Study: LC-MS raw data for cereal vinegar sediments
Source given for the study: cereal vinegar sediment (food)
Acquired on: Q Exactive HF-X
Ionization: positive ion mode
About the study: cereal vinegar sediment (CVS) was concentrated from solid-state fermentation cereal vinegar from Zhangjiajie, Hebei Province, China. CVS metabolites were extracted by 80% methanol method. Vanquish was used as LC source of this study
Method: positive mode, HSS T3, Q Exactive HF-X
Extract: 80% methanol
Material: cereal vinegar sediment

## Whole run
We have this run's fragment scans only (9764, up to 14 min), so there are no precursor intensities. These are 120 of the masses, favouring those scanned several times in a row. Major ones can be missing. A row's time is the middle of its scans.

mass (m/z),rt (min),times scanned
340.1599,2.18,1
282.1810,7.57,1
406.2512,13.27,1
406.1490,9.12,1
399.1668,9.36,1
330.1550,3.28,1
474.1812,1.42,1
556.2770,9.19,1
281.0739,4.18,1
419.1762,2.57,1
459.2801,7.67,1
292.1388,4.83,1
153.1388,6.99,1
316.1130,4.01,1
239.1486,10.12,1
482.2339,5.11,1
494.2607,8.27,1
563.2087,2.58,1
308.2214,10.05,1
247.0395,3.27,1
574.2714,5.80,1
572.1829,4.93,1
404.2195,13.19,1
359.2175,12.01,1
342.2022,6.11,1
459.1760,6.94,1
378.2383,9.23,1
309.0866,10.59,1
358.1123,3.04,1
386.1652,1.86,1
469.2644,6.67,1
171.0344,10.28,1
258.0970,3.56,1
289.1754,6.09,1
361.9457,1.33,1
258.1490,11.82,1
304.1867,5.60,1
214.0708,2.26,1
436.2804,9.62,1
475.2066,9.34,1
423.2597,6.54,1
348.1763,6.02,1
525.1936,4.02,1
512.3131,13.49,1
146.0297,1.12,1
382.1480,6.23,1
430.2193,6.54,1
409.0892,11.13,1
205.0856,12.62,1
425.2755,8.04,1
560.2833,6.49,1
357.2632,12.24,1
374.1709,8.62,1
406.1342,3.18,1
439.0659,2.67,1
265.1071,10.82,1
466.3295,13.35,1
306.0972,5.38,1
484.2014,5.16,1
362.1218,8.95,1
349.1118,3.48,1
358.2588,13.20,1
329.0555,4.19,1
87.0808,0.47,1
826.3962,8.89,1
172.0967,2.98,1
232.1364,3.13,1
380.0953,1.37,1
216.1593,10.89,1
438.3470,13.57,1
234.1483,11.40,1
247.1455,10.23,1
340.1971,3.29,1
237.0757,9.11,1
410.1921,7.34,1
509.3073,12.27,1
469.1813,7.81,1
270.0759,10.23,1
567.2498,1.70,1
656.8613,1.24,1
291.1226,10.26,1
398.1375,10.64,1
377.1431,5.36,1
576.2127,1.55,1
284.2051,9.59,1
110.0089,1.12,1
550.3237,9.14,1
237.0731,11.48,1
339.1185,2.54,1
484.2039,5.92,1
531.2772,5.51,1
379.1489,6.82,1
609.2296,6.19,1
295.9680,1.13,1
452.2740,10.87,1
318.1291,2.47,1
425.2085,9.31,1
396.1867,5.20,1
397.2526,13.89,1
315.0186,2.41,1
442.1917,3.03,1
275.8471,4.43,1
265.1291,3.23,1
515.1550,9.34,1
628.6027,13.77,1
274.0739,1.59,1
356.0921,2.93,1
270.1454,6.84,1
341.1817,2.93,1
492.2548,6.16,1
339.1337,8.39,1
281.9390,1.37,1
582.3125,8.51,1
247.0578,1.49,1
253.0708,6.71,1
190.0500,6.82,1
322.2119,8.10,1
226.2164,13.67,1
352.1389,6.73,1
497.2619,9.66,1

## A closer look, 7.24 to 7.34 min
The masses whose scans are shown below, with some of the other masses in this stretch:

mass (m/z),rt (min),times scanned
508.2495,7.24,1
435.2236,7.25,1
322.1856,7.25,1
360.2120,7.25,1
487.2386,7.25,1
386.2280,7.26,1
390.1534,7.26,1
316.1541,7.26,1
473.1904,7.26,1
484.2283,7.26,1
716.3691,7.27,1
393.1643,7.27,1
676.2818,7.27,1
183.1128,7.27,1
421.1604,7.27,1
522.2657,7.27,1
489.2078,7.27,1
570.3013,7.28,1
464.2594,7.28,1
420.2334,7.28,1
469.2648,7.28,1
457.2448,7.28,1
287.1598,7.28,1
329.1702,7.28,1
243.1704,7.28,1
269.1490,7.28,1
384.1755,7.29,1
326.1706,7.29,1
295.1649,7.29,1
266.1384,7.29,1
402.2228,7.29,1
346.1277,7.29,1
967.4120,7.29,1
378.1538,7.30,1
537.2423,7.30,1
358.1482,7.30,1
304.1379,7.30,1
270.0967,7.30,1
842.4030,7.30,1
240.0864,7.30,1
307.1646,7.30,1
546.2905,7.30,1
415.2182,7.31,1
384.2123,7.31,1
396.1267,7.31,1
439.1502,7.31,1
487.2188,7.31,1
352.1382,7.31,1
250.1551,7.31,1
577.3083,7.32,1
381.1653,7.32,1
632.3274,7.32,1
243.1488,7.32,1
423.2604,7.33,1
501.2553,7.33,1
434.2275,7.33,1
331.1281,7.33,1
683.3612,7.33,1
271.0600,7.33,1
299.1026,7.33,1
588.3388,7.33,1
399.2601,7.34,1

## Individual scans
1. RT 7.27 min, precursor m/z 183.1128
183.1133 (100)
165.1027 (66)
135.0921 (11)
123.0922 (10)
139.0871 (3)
Ion formula C9H15N2O2+; adduct and structure open.
Peaks:
- 123.0922 C7H11N2+
- 135.0921 C8H11N2+
- 139.0871 C7H11N2O+
- 165.1027 C9H13N2O+
- 183.1133 C9H15N2O2+ precursor

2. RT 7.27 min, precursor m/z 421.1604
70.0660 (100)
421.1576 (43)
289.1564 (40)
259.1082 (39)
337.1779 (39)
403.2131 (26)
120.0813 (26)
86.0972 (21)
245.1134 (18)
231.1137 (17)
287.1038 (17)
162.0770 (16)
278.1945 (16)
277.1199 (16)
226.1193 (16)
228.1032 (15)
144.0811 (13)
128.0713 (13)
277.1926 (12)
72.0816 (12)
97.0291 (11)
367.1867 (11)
Losses from the precursor: C6H10O5 to 259.1082. Formula candidates: C20H25N2O8+, score 0.60. The first would be C20H24N2O8 as [M+H]+. Under C20H25N2O8+: fragments: 337.1779 C17H25N2O5+, 289.1564 C16H21N2O3+, 287.1038 C15H15N2O4+, 277.1199 C14H17N2O4+, 259.1082 C14H15N2O3+, 245.1134 C10H17N2O5+, 231.1137 C13H15N2O2+, 228.1032 C14H14NO2+, 162.0770 C6H12NO4+, 144.0811 C10H10N+, 128.0713 C6H10NO2+, 120.0813 C8H10N+, 97.0291 C5H5O2+, 86.0972 C5H12N+, 72.0816 C4H10N+, 70.0660 C4H8N+. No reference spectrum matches.

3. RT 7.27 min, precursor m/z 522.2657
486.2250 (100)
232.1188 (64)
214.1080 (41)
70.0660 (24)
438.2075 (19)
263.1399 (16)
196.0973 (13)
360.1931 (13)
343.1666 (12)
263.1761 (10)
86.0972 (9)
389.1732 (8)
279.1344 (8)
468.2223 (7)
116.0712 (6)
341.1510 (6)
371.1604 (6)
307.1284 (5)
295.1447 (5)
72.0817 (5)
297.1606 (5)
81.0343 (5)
Fragments with one fitting formula: 116.0712 C5H10NO2+, 86.0972 C5H12N+, 70.0660 C4H8N+. Commonly read as 70.0660 (proline immonium), though other structures fit. No formula scored well. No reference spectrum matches.

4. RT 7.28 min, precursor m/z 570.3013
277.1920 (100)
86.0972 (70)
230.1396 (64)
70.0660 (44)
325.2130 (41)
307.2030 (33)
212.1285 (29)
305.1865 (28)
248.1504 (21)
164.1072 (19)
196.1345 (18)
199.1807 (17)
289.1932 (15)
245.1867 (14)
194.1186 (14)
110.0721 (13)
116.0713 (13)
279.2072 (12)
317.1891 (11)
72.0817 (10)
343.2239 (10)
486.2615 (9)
Fragments with one fitting formula: 116.0713 C5H10NO2+, 110.0721 C5H8N3+, 86.0972 C5H12N+, 70.0660 C4H8N+. Commonly read as 86.0972 (leucine or isoleucine immonium), 70.0660 (proline immonium), though other structures fit. Formula candidates: C27H44N3O10+, score 0.11. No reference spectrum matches.

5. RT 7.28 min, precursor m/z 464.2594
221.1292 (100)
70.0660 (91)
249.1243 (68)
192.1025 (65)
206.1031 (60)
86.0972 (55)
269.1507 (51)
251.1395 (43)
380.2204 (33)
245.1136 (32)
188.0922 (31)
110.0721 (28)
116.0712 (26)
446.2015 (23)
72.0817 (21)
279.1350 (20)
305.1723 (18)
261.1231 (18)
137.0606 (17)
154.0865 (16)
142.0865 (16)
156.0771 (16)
Fragments with one fitting formula: 156.0771 C6H10N3O2+, 142.0865 C7H12NO2+, 137.0606 C8H9O2+, 116.0712 C5H10NO2+, 110.0721 C5H8N3+, 86.0972 C5H12N+, 70.0660 C4H8N+. Commonly read as 110.0721 (histidine immonium), 86.0972 (leucine or isoleucine immonium), 70.0660 (proline immonium), though other structures fit. Formula candidates: C20H38N3O9+, score 0.13. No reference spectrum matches.

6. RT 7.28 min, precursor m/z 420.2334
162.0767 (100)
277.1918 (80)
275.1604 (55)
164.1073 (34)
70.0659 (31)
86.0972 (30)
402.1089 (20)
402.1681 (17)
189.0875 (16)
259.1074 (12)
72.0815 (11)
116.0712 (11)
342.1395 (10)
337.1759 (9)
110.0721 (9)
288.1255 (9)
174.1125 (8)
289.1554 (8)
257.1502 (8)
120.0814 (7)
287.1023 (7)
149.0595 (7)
Tentative composition C18H34N3O8+. This ion alone may not settle the call.
Peaks:
- 70.0659 C4H8N+
- 72.0815 C4H10N+
- 86.0972 C5H12N+
- 110.0721 C5H8N3+
- 116.0712 C5H10NO2+
- 120.0814 C8H10N+
- 149.0595 C9H9O2+
- 162.0767 C6H12NO4+
- 164.1073 C10H14NO+
- 174.1125 C8H16NO3+
- 189.0875 C7H13N2O4+
- 257.1502 C12H21N2O4+
- 275.1604 C12H23N2O5+
- 277.1918 C16H25N2O2+
- 289.1554 C16H21N2O3+

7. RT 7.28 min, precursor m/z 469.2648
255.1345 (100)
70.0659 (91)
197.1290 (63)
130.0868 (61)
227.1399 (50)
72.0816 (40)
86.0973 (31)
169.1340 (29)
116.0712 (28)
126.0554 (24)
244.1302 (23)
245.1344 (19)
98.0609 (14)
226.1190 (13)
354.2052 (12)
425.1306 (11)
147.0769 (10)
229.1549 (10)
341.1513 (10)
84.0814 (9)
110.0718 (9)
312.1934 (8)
Fragments with one fitting formula: 169.1340 C9H17N2O+, 147.0769 C5H11N2O3+, 130.0868 C6H12NO2+, 126.0554 C6H8NO2+, 116.0712 C5H10NO2+, 110.0718 C5H8N3+, 98.0609 C5H8NO+, 86.0973 C5H12N+, 84.0814 C5H10N+, 72.0816 C4H10N+, 70.0659 C4H8N+. Commonly read as 86.0973 (leucine or isoleucine immonium), 70.0659 (proline immonium), though other structures fit. Formula candidates: C22H37N4O7+, score 0.10. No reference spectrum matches.

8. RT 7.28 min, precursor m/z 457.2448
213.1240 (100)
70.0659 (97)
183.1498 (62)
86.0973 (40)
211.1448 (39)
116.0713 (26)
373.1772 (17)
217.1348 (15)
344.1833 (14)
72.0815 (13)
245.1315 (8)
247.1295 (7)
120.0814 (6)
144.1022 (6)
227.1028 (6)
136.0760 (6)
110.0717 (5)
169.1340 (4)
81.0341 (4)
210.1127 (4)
Ion C24H33N4O5+, likely [M+H]+ of C24H32N4O5; structure open.
Candidates for C24H32N4O5 [M+H]+, with the chance of each:
- O=C(NC(Cc1ccccc1)C(=O)N1CCCC1C(=O)N1CCCC1C(=O)O)C1CCCN1 (in silico) 0.11
- NC(Cc1ccccc1)C(=O)N1CCCC1C(=O)N1CCCC1C(=O)N1CCCC1C(=O)O (in silico) 0.06
- other 0.83
Peaks:
- 70.0659 C4H8N+
- 72.0815 C4H10N+
- 81.0341 C5H5O+
- 86.0973 C5H12N+
- 110.0717 C5H8N3+
- 116.0713 C5H10NO2+
- 120.0814 C8H10N+
- 136.0760 C8H10NO+
- 144.1022 C7H14NO2+
- 169.1340 C9H17N2O+
- 183.1498 C10H19N2O+
- 210.1127 C11H16NO3+
- 211.1448 C11H19N2O2+
- 213.1240 C10H17N2O3+
- 217.1348 C13H17N2O+
- 227.1028 C10H15N2O4+
- 247.1295 C10H19N2O5+
- 373.1772 C20H25N2O5+

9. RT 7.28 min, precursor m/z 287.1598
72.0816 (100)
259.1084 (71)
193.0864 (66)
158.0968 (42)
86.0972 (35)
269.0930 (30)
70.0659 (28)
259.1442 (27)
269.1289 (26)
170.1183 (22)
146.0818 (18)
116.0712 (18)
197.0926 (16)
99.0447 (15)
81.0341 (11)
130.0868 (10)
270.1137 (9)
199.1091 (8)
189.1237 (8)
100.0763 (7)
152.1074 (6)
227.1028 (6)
Tentative composition C13H23N2O5+.
Peaks:
- 70.0659 C4H8N+
- 72.0816 C4H10N+
- 81.0341 C5H5O+
- 86.0972 C5H12N+
- 99.0447 C5H7O2+
- 100.0763 C5H10NO+
- 116.0712 C5H10NO2+
- 130.0868 C6H12NO2+
- 146.0818 C6H12NO3+
- 152.1074 C9H14NO+
- 158.0968 C11H12N+
- 170.1183 C9H16NO2+
- 189.1237 C8H17N2O3+
- 193.0864 C11H13O3+
- 197.0926 C9H13N2O3+
- 199.1091 C9H15N2O3+
- 227.1028 C10H15N2O4+

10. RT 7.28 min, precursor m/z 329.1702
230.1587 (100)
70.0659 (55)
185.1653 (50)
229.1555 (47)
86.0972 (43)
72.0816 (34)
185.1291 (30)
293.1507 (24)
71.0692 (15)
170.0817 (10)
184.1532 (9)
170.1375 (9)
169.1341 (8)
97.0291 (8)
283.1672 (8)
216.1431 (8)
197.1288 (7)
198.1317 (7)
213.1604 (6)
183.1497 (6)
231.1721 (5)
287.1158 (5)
Tentative composition C15H25N2O6+. This scan alone may not settle the call.
Peaks:
- 70.0659 C4H8N+
- 72.0816 C4H10N+
- 86.0972 C5H12N+
- 97.0291 C5H5O2+
- 169.1341 C9H17N2O+
- 170.0817 C8H12NO3+
- 183.1497 C10H19N2O+
- 185.1291 C9H17N2O2+
- 185.1653 C10H21N2O+
- 197.1288 C10H17N2O2+
- 213.1604 C11H21N2O2+
- 229.1555 C11H21N2O3+
- 231.1721 C11H23N2O3+
- 283.1672 C14H23N2O4+
- 293.1507 C15H21N2O4+

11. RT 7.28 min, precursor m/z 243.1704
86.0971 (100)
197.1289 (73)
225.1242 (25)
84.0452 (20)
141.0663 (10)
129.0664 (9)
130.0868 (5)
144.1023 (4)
Ion formula C12H23N2O3+; adduct and structure open. Likely class: Carboxylic acids and derivatives.
Peaks:
- 84.0452 C4H6NO+
- 86.0971 C5H12N+
- 129.0664 C5H9N2O2+
- 130.0868 C6H12NO2+
- 141.0663 C6H9N2O2+
- 144.1023 C7H14NO2+
- 197.1289 C10H17N2O2+

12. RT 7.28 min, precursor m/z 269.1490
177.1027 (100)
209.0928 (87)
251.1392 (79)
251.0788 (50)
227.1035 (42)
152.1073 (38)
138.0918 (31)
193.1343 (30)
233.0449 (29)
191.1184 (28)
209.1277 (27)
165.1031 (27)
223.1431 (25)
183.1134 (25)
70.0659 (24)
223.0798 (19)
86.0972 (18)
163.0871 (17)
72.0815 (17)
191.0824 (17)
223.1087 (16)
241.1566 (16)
Losses from the precursor: H2O to 251.1392, C3H6 to 227.1035, C2H6O to 223.1087. Fragments with one fitting formula: 165.1031 C9H13N2O+, 152.1073 C9H14NO+, 138.0918 C8H12NO+, 86.0972 C5H12N+, 72.0815 C4H10N+, 70.0659 C4H8N+. Commonly read as 86.0972 (leucine or isoleucine immonium), 70.0659 (proline immonium), though other structures fit. No formula scored well. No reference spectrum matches.

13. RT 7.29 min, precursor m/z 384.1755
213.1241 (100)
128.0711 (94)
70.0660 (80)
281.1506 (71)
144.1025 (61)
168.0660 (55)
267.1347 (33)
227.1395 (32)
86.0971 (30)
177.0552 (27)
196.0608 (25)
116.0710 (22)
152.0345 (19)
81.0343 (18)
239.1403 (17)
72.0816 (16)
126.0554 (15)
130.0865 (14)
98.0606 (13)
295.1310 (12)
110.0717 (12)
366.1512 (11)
Ion C17H26N3O7+, likely [M+H]+ of C17H25N3O7; structure open.
Peaks:
- 70.0660 C4H8N+
- 72.0816 C4H10N+
- 81.0343 C5H5O+
- 86.0971 C5H12N+
- 98.0606 C5H8NO+
- 110.0717 C5H8N3+
- 116.0710 C5H10NO2+
- 126.0554 C6H8NO2+
- 128.0711 C6H10NO2+
- 130.0865 C6H12NO2+
- 144.1025 C7H14NO2+
- 152.0345 C7H6NO3+
- 168.0660 C8H10NO3+
- 177.0552 C10H9O3+
- 196.0608 C9H10NO4+
- 213.1241 C10H17N2O3+
- 227.1395 C11H19N2O3+
- 239.1403 C12H19N2O3+
- 267.1347 C13H19N2O4+
- 281.1506 C14H21N2O4+
- 295.1310 C14H19N2O5+

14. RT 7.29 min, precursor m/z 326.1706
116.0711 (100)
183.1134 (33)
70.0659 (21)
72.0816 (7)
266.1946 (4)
Ion formula C15H24N3O5+; adduct and structure open.
Candidates, with the chance of each:
- Glu-Val-Pro, CC(C)C(NC(=O)C(N)CCC(=O)O)C(=O)N1CCCC1C(=O)O as [M+H-H2O]+ 0.10
- CC(C)C(NC(=O)C1CCC(=O)N1)C(=O)N1CCCC1C(=O)O as [M+H]+ (in silico) 0.07
- other 0.83
Peaks:
- 70.0659 C4H8N+
- 72.0816 C4H10N+
- 116.0711 C5H10NO2+
- 183.1134 C9H15N2O2+

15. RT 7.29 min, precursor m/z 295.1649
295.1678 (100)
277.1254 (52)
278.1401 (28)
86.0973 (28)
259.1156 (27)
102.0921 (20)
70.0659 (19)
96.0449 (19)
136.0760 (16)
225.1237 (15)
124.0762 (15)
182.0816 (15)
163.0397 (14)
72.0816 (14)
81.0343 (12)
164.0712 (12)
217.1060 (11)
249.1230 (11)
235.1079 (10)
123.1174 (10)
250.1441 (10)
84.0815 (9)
Tentative composition C15H23N2O4+.
Peaks:
- 70.0659 C4H8N+
- 72.0816 C4H10N+
- 81.0343 C5H5O+
- 84.0815 C5H10N+
- 86.0973 C5H12N+
- 96.0449 C5H6NO+
- 102.0921 C5H12NO+
- 123.1174 C9H15+
- 124.0762 C7H10NO+
- 136.0760 C8H10NO+
- 163.0397 C9H7O3+
- 164.0712 C9H10NO2+
- 182.0816 C9H12NO3+
- 225.1237 C11H17N2O3+
- 235.1079 C12H15N2O3+
- 250.1441 C14H20NO3+
- 278.1401 C15H20NO4+
- 295.1678 C15H23N2O4+ precursor

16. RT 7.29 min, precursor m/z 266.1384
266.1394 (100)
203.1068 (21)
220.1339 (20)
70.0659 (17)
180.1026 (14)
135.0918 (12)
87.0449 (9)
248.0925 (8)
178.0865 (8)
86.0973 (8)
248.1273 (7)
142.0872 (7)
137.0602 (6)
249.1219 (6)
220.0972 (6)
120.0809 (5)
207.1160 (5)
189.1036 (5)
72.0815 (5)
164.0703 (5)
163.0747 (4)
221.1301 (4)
Ion formula C14H20NO4+; adduct and structure open.
Peaks:
- 70.0659 C4H8N+
- 72.0815 C4H10N+
- 86.0973 C5H12N+
- 87.0449 C4H7O2+
- 120.0809 C8H10N+
- 137.0602 C8H9O2+
- 142.0872 C7H12NO2+
- 178.0865 C10H12NO2+
- 180.1026 C10H14NO2+
- 203.1068 C13H15O2+
- 220.0972 C12H14NO3+
- 220.1339 C13H18NO2+
- 266.1394 C14H20NO4+ precursor

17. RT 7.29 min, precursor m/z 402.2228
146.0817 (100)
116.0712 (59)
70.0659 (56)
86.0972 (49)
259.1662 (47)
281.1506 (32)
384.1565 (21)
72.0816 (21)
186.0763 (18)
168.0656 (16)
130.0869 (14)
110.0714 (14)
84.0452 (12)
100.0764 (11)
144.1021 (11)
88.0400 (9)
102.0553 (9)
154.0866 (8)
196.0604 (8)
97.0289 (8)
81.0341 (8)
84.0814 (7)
Ion C18H32N3O7+, likely [M+H]+ of C18H31N3O7; structure open.
Peaks:
- 70.0659 C4H8N+
- 72.0816 C4H10N+
- 81.0341 C5H5O+
- 84.0452 C4H6NO+
- 84.0814 C5H10N+
- 86.0972 C5H12N+
- 88.0400 C3H6NO2+
- 97.0289 C5H5O2+
- 100.0764 C5H10NO+
- 102.0553 C4H8NO2+
- 110.0714 C5H8N3+
- 116.0712 C5H10NO2+
- 130.0869 C6H12NO2+
- 144.1021 C7H14NO2+
- 146.0817 C6H12NO3+
- 154.0866 C8H12NO2+
- 168.0656 C8H10NO3+
- 186.0763 C8H12NO4+
- 196.0604 C9H10NO4+
- 259.1662 C12H23N2O4+
- 281.1506 C14H21N2O4+

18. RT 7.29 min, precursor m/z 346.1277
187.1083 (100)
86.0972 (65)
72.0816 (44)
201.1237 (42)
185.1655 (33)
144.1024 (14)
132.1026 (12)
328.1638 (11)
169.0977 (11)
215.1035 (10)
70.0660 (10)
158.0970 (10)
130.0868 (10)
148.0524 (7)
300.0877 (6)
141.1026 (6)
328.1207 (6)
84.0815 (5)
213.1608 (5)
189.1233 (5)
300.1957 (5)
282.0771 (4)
Fragments with one fitting formula: 169.0977 C8H13N2O2+, 158.0970 C11H12N+, 144.1024 C7H14NO2+, 141.1026 C7H13N2O+, 132.1026 C6H14NO2+, 130.0868 C6H12NO2+, 86.0972 C5H12N+, 72.0816 C4H10N+, 70.0660 C4H8N+. Commonly read as 86.0972 (leucine or isoleucine immonium), though other structures fit. No formula scored well. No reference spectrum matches.

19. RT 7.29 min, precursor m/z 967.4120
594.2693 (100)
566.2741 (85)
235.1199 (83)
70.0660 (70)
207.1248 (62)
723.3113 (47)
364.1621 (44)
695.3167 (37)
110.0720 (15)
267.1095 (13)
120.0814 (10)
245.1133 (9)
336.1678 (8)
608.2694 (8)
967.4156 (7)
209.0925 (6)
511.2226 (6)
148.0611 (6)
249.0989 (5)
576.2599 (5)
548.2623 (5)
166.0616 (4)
Fragments with one fitting formula: 148.0611 C5H10NO4+, 120.0814 C8H10N+, 110.0720 C5H8N3+, 70.0660 C4H8N+. Commonly read as 110.0720 (histidine immonium), 70.0660 (proline immonium), though other structures fit. No formula scored well. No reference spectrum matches.

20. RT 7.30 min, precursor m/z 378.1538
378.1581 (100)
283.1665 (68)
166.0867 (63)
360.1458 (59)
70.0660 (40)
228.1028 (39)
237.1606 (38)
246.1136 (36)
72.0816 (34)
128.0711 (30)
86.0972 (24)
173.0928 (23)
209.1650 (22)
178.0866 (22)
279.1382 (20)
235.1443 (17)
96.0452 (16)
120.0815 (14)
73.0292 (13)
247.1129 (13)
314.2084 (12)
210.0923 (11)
Tentative composition C19H24NO7+. This scan alone may not settle the call.
Peaks:
- 70.0660 C4H8N+
- 72.0816 C4H10N+
- 73.0292 C3H5O2+
- 86.0972 C5H12N+
- 96.0452 C5H6NO+
- 120.0815 C8H10N+
- 128.0711 C6H10NO2+
- 166.0867 C9H12NO2+
- 178.0866 C10H12NO2+
- 210.0923 C14H12NO+
- 228.1028 C14H14NO2+
- 246.1136 C14H16NO3+
- 247.1129 C18H15O+
- 360.1458 C19H22NO6+
- 378.1581 C19H24NO7+ precursor

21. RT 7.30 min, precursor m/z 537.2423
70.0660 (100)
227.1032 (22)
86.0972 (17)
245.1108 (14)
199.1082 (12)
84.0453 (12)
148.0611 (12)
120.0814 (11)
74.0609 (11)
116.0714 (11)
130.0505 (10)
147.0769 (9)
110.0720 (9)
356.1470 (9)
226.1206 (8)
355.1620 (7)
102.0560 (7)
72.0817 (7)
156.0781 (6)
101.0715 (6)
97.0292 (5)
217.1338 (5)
Fragments with one fitting formula: 148.0611 C5H10NO4+, 147.0769 C5H11N2O3+, 130.0505 C5H8NO3+, 120.0814 C8H10N+, 116.0714 C5H10NO2+, 110.0720 C5H8N3+, 101.0715 C4H9N2O+, 97.0292 C5H5O2+, 86.0972 C5H12N+, 84.0453 C4H6NO+, 74.0609 C3H8NO+, 72.0817 C4H10N+, 70.0660 C4H8N+. Commonly read as 86.0972 (leucine or isoleucine immonium), 70.0660 (proline immonium), though other structures fit. No formula scored well. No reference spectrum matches.

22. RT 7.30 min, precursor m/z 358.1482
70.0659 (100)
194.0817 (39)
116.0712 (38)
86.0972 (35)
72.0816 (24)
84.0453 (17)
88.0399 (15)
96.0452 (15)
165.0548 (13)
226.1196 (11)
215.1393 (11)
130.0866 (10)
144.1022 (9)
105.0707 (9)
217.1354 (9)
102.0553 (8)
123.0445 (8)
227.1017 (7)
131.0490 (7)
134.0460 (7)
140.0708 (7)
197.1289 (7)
Fragments with one fitting formula: 144.1022 C7H14NO2+, 140.0708 C7H10NO2+, 130.0866 C6H12NO2+, 123.0445 C7H7O2+, 116.0712 C5H10NO2+, 105.0707 C8H9+, 102.0553 C4H8NO2+, 96.0452 C5H6NO+, 88.0399 C3H6NO2+, 86.0972 C5H12N+, 84.0453 C4H6NO+, 72.0816 C4H10N+, 70.0659 C4H8N+. Commonly read as 86.0972 (leucine or isoleucine immonium), 84.0453 (glutamate or glutamine fragment), 70.0659 (proline immonium), though other structures fit. Formula candidates: C16H24NO8+, score 0.19. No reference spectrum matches.

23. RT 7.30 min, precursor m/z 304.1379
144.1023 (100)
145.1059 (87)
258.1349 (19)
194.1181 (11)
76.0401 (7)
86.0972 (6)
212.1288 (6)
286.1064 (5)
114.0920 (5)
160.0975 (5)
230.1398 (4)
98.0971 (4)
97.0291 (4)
Tentative composition C13H22NO7+.
Peaks:
- 76.0401 C2H6NO2+
- 86.0972 C5H12N+
- 97.0291 C5H5O2+
- 98.0971 C6H12N+
- 114.0920 C6H12NO+
- 144.1023 C7H14NO2+
- 160.0975 C7H14NO3+
- 194.1181 C11H16NO2+
- 212.1288 C11H18NO3+
- 230.1398 C11H20NO4+
- 258.1349 C12H20NO5+

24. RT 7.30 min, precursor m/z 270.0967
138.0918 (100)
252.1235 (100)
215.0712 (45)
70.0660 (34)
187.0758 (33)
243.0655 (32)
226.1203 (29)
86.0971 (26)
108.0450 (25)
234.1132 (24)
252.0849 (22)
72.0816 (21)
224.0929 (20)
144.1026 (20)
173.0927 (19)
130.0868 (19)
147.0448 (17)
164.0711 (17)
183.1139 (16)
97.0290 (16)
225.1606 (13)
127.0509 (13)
Tentative composition C12H16NO6+. This ion alone may not settle the call.

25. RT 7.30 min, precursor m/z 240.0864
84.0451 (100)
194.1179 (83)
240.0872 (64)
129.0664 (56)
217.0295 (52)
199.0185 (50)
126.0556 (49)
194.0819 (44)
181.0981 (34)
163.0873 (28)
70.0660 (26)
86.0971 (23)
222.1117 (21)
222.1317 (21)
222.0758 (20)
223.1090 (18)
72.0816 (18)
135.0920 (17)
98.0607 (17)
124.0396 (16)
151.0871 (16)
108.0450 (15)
Ion C11H14NO5+, likely [M+H]+ of C11H13NO5; structure open.

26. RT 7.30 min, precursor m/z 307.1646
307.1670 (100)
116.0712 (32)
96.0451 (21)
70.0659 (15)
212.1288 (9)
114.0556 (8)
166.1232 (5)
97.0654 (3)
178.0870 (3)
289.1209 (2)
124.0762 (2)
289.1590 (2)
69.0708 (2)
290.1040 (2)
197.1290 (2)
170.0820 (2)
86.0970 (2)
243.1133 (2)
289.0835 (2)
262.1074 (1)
Ion formula C16H23N2O4+; adduct and structure open.
Peaks:
- 69.0708 C5H9+
- 70.0659 C4H8N+
- 86.0970 C5H12N+
- 96.0451 C5H6NO+
- 97.0654 C6H9O+
- 114.0556 C5H8NO2+
- 116.0712 C5H10NO2+
- 124.0762 C7H10NO+
- 166.1232 C10H16NO+
- 170.0820 C8H12NO3+
- 178.0870 C10H12NO2+
- 197.1290 C10H17N2O2+
- 212.1288 C11H18NO3+
- 243.1133 C14H15N2O2+
- 307.1670 C16H23N2O4+ precursor

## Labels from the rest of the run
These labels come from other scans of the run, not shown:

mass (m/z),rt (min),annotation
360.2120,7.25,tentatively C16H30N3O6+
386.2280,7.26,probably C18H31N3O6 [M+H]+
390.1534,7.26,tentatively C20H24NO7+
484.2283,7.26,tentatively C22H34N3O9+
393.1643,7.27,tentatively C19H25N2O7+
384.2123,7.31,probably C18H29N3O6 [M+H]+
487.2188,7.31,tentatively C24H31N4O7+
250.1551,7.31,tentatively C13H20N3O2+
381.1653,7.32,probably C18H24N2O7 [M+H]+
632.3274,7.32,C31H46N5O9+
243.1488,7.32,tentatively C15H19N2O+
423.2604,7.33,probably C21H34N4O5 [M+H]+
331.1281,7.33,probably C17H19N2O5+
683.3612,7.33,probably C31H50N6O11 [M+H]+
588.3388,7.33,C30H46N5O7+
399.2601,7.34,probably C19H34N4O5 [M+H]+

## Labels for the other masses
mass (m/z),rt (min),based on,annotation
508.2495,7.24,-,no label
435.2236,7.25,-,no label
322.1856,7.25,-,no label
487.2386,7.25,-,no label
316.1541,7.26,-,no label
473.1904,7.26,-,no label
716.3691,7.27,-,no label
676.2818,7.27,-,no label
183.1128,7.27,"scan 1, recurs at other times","C9H15N2O2+ (perhaps background, or a peak's tail)"
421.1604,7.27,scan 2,no label
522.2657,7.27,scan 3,no label
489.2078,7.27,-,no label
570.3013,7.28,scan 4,no label
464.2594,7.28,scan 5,no label
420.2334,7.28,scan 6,tentatively C18H34N3O8+
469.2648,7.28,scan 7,no label
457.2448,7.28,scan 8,probably C24H32N4O5 [M+H]+
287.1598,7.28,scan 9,tentatively C13H23N2O5+
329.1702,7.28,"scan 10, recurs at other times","tentatively C15H25N2O6+ (perhaps background, or a peak's tail)"
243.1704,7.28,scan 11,C12H23N2O3+
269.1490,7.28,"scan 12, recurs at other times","no label (perhaps background, or a peak's tail)"
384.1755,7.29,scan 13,probably C17H25N3O7 [M+H]+
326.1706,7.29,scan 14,C15H24N3O5+
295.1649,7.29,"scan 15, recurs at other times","tentatively C15H23N2O4+ (perhaps background, or a peak's tail)"
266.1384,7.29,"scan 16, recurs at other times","C14H20NO4+ (perhaps background, or a peak's tail)"
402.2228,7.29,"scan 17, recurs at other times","probably C18H31N3O7 [M+H]+ (perhaps background, or a peak's tail)"
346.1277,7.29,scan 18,no label
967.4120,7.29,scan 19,no label
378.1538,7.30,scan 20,tentatively C19H24NO7+
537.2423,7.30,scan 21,no label
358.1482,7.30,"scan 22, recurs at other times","no label (perhaps background, or a peak's tail)"
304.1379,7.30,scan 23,tentatively C13H22NO7+
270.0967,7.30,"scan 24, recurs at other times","tentatively C12H16NO6+ (perhaps background, or a peak's tail)"
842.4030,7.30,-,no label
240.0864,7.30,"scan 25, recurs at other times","probably C11H13NO5 [M+H]+ (perhaps background, or a peak's tail)"
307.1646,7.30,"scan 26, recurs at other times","C16H23N2O4+ (perhaps background, or a peak's tail)"
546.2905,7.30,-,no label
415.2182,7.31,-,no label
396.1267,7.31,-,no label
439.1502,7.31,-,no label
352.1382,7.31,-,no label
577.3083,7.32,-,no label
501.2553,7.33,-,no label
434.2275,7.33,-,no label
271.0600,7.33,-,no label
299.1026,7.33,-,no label